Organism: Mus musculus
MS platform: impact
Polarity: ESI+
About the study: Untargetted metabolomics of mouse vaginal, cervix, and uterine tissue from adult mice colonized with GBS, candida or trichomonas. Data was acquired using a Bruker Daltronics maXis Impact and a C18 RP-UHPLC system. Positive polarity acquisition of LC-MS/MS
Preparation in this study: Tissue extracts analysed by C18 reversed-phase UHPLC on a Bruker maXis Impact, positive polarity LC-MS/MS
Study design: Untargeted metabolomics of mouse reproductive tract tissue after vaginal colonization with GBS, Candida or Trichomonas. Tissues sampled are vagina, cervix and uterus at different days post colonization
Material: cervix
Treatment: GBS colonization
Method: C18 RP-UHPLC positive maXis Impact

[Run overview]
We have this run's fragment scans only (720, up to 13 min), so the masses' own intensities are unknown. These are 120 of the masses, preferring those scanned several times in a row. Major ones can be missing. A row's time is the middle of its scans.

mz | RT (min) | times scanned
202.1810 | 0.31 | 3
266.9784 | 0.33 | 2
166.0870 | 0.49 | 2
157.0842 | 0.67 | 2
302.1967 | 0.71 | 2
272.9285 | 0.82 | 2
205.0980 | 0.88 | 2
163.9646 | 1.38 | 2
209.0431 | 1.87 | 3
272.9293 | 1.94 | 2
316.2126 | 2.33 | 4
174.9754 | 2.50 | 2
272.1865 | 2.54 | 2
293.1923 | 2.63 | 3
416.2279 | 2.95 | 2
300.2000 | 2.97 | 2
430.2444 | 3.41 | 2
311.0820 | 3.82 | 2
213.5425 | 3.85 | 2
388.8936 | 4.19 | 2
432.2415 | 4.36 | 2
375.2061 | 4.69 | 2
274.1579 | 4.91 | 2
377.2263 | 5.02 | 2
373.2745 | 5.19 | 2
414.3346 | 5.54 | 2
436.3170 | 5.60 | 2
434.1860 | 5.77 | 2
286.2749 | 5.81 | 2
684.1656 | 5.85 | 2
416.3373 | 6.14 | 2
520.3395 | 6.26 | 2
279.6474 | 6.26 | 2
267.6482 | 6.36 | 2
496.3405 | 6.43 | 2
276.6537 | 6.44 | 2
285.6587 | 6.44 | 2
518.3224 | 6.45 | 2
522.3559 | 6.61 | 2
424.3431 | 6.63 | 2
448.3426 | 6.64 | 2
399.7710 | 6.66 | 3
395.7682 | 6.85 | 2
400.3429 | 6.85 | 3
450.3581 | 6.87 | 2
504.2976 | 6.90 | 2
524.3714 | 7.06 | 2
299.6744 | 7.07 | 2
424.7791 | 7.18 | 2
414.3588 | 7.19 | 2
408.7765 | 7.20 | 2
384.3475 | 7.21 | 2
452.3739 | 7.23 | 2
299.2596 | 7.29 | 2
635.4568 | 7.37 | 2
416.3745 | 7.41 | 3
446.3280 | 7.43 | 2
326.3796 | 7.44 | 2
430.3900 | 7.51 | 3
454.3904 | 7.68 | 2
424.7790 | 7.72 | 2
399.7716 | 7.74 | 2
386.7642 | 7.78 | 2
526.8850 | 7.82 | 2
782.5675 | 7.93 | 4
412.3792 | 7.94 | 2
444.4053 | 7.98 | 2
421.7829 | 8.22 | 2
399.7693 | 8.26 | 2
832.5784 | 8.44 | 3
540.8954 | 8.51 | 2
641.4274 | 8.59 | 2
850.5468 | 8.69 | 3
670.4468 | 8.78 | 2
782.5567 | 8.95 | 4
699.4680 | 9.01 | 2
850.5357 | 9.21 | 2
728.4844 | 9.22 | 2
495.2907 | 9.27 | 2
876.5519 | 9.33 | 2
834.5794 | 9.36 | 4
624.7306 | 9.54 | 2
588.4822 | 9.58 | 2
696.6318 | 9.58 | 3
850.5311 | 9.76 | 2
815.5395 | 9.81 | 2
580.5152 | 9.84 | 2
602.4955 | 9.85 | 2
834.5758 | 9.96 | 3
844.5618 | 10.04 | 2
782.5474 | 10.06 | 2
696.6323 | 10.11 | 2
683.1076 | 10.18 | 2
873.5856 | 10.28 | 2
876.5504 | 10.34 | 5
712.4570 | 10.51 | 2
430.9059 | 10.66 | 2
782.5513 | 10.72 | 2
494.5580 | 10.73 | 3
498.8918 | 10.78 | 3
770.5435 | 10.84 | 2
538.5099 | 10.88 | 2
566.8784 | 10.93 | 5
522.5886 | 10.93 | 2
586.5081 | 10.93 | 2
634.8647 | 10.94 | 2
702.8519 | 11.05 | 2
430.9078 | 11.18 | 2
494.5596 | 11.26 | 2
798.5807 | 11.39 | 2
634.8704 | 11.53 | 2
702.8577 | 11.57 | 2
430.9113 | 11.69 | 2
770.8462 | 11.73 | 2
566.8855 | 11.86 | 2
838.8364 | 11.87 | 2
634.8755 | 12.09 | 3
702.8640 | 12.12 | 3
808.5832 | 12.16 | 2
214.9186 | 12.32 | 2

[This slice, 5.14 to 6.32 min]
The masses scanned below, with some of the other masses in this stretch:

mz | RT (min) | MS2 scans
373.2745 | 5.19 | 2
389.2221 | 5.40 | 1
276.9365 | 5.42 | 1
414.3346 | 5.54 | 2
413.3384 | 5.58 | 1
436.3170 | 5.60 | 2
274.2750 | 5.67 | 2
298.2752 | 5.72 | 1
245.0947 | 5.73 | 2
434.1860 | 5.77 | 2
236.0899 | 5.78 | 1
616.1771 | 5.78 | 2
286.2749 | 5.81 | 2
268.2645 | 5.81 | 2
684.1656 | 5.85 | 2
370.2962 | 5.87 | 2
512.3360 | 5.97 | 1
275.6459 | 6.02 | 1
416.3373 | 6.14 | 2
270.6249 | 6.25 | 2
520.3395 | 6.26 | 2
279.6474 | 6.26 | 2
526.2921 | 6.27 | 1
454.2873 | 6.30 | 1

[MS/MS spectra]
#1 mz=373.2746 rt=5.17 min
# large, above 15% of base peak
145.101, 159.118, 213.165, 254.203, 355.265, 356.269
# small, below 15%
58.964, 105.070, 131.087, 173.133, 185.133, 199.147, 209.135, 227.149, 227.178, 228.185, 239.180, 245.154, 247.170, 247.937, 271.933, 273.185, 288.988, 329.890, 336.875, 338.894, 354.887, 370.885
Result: [M+H-2H2O]+ of C24H40O5: cholic acid, CC(CCC(=O)O)C1CCC2C3C(O)CC4CC(O)CCC4(C)C3CC(O)C12C, or an isomer much like it. Class: Steroids and steroid derivatives.
Fragment ions:
- 105.070 C8H9+
- 131.087 C10H11+
- 145.101 C11H13+
- 159.118 C12H15+
- 173.133 C13H17+
- 185.133 C14H17+
- 199.147 C15H19+
- 213.165 C16H21+
- 239.180 C18H23+
- 245.154 C16H21O2+
- 247.170 C16H23O2+
- 273.185 C18H25O2+
- 355.265 C24H35O2+ (H2O lost)
Structure candidates for C24H40O5 [M+H-2H2O]+, most likely first:
- cholic acid, CC(CCC(=O)O)C1CCC2C3C(O)CC4CC(O)CCC4(C)C3CC(O)C12C, p=48%
- avicholic acid, CC(CCC(=O)O)C1C(O)CC2C3C(O)CC4CC(O)CCC4(C)C3CCC21C, p=5%
- CC(CCC(=O)O)C1CC2C3C(O)CC4CC(O)CCC4(C)C3CC(O)C2(C)C1, p=4%
- CC(CCC(=O)O)C1(O)CCC2C3C(O)CC4CC(O)CCC4(C)C3CCC21C, p=3%
- something else, p=40%

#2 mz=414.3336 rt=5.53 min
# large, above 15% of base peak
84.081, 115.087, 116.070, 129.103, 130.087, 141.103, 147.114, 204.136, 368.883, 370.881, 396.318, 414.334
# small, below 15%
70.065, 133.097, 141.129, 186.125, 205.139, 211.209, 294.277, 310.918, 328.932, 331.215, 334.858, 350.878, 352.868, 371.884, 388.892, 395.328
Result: Ranked ion formulas (unconfirmed): C22H44N3O4+ 0.24. Low-mass fragments fit 141.129 C9H17O+, 133.097 C5H13N2O2+, 116.070 C5H10NO2+, 115.087 C5H11N2O+, 84.081 C5H10N+, 70.065 C4H8N+. Possible markers: 84.081 (lysine or pipecolate immonium).

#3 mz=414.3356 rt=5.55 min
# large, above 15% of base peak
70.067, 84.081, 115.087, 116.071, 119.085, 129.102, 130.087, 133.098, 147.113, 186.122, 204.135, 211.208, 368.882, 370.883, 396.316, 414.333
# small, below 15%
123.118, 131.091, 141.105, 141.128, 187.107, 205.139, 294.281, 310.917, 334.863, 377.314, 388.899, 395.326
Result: Low-mass fragments fit 123.118 C9H15+, 116.071 C5H10NO2+, 115.087 C5H11N2O+, 84.081 C5H10N+. Possible markers: 84.081 (lysine or pipecolate immonium).

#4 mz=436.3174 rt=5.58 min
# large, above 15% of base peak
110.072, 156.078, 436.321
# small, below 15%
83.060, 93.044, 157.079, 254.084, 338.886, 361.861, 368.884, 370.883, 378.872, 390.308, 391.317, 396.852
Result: Likely formula C24H41N3O4 ([M+H]+, ion C24H42N3O4+). Class: Carboxylic acids and derivatives.
Fragment ions:
- 110.072 C5H8N3+
- 156.078 C6H10N3O2+
- 436.321 C24H42N3O4+ (precursor)

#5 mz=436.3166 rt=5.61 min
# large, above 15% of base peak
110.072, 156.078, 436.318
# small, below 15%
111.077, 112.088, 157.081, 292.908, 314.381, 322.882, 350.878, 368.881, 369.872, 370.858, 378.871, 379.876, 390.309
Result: Ranked ion formulas (unconfirmed): C24H42N3O4+ 0.16.

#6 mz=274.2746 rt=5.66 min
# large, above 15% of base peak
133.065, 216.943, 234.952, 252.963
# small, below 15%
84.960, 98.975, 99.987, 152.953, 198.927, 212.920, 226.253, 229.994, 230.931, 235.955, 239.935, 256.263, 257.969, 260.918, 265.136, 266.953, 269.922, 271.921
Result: Reads as inorganic or metal-containing ion.

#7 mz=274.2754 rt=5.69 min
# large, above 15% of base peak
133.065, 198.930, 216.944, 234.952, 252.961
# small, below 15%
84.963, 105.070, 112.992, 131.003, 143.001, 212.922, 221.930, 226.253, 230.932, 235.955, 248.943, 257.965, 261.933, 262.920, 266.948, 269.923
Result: Reads as inorganic or metal-containing ion.

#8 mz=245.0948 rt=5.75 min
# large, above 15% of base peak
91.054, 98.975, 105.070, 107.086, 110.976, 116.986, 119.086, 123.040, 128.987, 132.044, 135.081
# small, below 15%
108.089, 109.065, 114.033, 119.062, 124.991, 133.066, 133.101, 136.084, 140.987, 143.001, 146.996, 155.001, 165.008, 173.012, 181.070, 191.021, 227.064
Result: Low-mass fragments fit 133.101 C10H13+, 119.086 C9H11+, 107.086 C8H11+, 105.070 C8H9+, 91.054 C7H7+. Possible markers: 91.054 (benzyl or tropylium).

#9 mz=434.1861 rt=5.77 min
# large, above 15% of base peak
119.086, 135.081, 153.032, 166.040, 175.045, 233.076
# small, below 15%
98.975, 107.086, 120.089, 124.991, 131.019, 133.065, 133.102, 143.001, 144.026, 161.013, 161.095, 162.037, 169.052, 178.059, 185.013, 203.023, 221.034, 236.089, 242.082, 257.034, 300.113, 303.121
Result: Low-mass fragments fit 133.102 C10H13+, 119.086 C9H11+, 107.086 C8H11+.

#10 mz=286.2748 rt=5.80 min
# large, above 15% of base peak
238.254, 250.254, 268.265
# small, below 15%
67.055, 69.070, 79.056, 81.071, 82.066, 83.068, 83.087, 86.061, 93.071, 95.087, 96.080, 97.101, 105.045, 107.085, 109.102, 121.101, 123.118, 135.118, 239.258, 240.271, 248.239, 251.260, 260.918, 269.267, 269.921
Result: Likely formula C17H35NO2 ([M+H]+, ion C17H36NO2+). Class: Organooxygen compounds.
Fragment ions:
- 81.071 C6H9+
- 82.066 C5H8N+
- 83.087 C6H11+
- 86.061 C4H8NO+
- 93.071 C7H9+
- 95.087 C7H11+
- 109.102 C8H13+
- 238.254 C16H32N+ (CH4O2 lost)
- 250.254 C17H32N+ (2 H2O lost)
- 268.265 C17H34NO+ (H2O lost)

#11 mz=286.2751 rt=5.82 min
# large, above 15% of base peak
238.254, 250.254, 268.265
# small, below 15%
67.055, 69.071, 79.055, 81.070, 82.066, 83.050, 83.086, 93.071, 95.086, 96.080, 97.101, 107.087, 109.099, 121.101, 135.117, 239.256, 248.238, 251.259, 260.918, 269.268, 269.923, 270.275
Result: Likely formula C17H35NO2 ([M+H]+, ion C17H36NO2+).
Fragment ions:
- 67.055 C5H7+
- 79.055 C6H7+
- 81.070 C6H9+
- 82.066 C5H8N+
- 83.086 C6H11+
- 93.071 C7H9+
- 95.086 C7H11+
- 96.080 C6H10N+
- 97.101 C7H13+
- 238.254 C16H32N+ (CH4O2 lost)
- 250.254 C17H32N+ (2 H2O lost)
- 268.265 C17H34NO+ (H2O lost)

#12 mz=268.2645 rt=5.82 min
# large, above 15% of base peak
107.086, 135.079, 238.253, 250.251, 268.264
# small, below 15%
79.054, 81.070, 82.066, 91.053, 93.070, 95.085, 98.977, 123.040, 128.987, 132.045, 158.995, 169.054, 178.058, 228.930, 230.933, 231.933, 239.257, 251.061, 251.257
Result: Appears at about the same time as scan 10, and the two masses fit one molecule, C17H35NO2, as [M+H]+ there and [M+H-H2O]+ here. The ion is then C17H34NO+.

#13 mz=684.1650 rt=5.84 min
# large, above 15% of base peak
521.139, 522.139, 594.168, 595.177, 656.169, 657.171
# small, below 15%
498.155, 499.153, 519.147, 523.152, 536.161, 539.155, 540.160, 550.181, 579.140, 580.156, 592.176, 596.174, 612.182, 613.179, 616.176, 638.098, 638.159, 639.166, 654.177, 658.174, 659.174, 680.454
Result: Mass differences fit CO to 656.169, CH2O2 to 638.159.

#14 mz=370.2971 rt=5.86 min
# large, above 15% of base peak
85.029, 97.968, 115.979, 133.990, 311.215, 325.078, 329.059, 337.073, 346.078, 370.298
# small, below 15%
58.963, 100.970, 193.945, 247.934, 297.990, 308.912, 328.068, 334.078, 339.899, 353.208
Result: Tentatively the lipid CAR 14:1 (C21H40NO4, [M]+). Much of the strong signal is not assigned to this ion.

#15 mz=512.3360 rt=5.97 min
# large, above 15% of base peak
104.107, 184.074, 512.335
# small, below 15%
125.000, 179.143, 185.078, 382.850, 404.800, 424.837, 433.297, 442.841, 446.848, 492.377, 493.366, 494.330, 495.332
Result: Tentatively the lipid LPC 16:0;O (C24H50NO8P, [M+H]+).
Fragment ions:
- 104.107 C5H14NO+
- 125.000 C2H6O4P+
- 179.143 C12H19O+
- 184.074 C5H15NO4P+
- 512.335 C24H51NO8P+ (precursor)

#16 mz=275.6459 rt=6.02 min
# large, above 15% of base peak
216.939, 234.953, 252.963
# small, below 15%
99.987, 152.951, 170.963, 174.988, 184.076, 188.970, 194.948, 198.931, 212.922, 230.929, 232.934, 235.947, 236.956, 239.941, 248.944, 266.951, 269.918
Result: Reads as inorganic or metal-containing ion.

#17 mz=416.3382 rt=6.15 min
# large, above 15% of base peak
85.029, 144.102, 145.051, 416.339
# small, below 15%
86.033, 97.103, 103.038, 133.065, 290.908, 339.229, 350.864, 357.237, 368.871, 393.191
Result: Lipid: CAR 16:0;O (C23H45NO5, [M+H]+). The places of the oxygens and of any double bond are not determined.
Fragment ions:
- 85.029 C4H5O2+
- 103.038 C4H7O3+
- 133.065 C9H9O+
- 144.102 C7H14NO2+
- 145.051 C6H9O4+
- 416.339 C23H46NO5+ (precursor)

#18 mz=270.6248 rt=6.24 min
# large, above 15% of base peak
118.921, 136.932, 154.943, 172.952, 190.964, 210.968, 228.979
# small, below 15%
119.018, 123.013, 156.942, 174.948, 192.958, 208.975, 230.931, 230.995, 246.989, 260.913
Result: Reads as inorganic or metal-containing ion.

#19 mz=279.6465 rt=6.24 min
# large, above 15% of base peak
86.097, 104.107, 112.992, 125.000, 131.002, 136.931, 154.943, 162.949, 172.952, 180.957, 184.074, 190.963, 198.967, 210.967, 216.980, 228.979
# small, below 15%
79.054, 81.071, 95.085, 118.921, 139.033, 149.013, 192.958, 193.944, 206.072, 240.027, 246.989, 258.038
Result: Low-mass fragments fit 79.054 C6H7+.

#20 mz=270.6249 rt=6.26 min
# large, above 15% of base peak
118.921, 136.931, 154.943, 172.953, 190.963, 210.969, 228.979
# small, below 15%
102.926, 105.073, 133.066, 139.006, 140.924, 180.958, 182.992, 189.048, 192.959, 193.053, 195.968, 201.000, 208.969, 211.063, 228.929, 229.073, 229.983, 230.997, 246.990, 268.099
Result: Reads as inorganic or metal-containing ion.

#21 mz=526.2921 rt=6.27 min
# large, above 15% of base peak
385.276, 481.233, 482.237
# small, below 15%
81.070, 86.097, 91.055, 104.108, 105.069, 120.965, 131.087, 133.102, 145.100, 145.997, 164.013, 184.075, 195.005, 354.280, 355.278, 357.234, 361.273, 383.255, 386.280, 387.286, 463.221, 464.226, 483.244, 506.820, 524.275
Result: Composition C27H45NO7P+; not identified further. A better scan would help confirm this.
Fragment ions:
- 81.070 C6H9+
- 91.055 C7H7+
- 105.069 C8H9+
- 131.087 C10H11+
- 133.102 C10H13+
- 195.005 C5H8O6P+
- 361.273 C23H37O3+
- 383.255 C18H40O6P+
- 385.276 C25H37O3+
- 481.233 C25H38O7P+ (C2H7N lost)

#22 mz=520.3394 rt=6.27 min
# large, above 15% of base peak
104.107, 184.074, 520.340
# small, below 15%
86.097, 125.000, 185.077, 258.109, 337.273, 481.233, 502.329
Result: [M+H]+ of LPC 18:2, C26H50NO7P (rule-based lipid annotation). The chain is known only by its carbons and double bonds.
Fragment ions:
- 86.097 C5H12N+
- 104.107 C5H14NO+
- 125.000 C2H6O4P+
- 184.074 C5H15NO4P+
- 520.340 C26H51NO7P+ (precursor)

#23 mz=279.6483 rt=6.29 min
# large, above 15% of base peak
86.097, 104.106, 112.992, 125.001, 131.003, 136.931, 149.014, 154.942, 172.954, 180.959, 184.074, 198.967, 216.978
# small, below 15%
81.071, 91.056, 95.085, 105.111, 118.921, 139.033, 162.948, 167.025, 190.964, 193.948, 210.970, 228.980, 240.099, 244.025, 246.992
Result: Unknown.

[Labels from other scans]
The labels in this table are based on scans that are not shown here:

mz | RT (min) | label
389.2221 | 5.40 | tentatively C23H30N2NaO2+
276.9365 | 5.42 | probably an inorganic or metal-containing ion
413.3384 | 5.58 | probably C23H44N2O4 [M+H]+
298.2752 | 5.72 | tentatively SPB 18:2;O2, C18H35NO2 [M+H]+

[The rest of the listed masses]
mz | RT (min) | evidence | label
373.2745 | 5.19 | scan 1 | cholic acid or an isomer, C24H40O5 [M+H-2H2O]+
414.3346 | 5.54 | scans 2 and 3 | unlabelled
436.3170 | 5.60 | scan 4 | probably C24H41N3O4 [M+H]+
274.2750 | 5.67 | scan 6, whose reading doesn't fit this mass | unlabelled
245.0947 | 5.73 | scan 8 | unlabelled
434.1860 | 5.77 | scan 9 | unlabelled
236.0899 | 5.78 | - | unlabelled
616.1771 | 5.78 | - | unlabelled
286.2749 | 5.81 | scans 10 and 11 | probably C17H35NO2 [M+H]+
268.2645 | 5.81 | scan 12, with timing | probably [M+H-H2O]+ of the molecule that gives 286.2749 (C17H35NO2)
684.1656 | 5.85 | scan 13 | unlabelled
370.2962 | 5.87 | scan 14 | tentatively CAR 14:1, C21H40NO4 [M]+ (the spectrum may be mixed)
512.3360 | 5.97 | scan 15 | tentatively LPC 16:0;O, C24H50NO8P [M+H]+
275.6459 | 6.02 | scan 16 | probably an inorganic or metal-containing ion
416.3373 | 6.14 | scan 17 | CAR 16:0;O, C23H45NO5 [M+H]+
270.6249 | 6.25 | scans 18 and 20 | probably an inorganic or metal-containing ion
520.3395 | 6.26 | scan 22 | LPC 18:2, C26H50NO7P [M+H]+
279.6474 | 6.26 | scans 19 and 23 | unlabelled
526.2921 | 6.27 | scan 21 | probably C27H45NO7P+
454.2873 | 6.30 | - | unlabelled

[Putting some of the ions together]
- At 5.81 min, 2 masses probably come from one molecule, C17H35NO2: 286.2749 [M+H]+ and 268.2645 [M+H-H2O]+.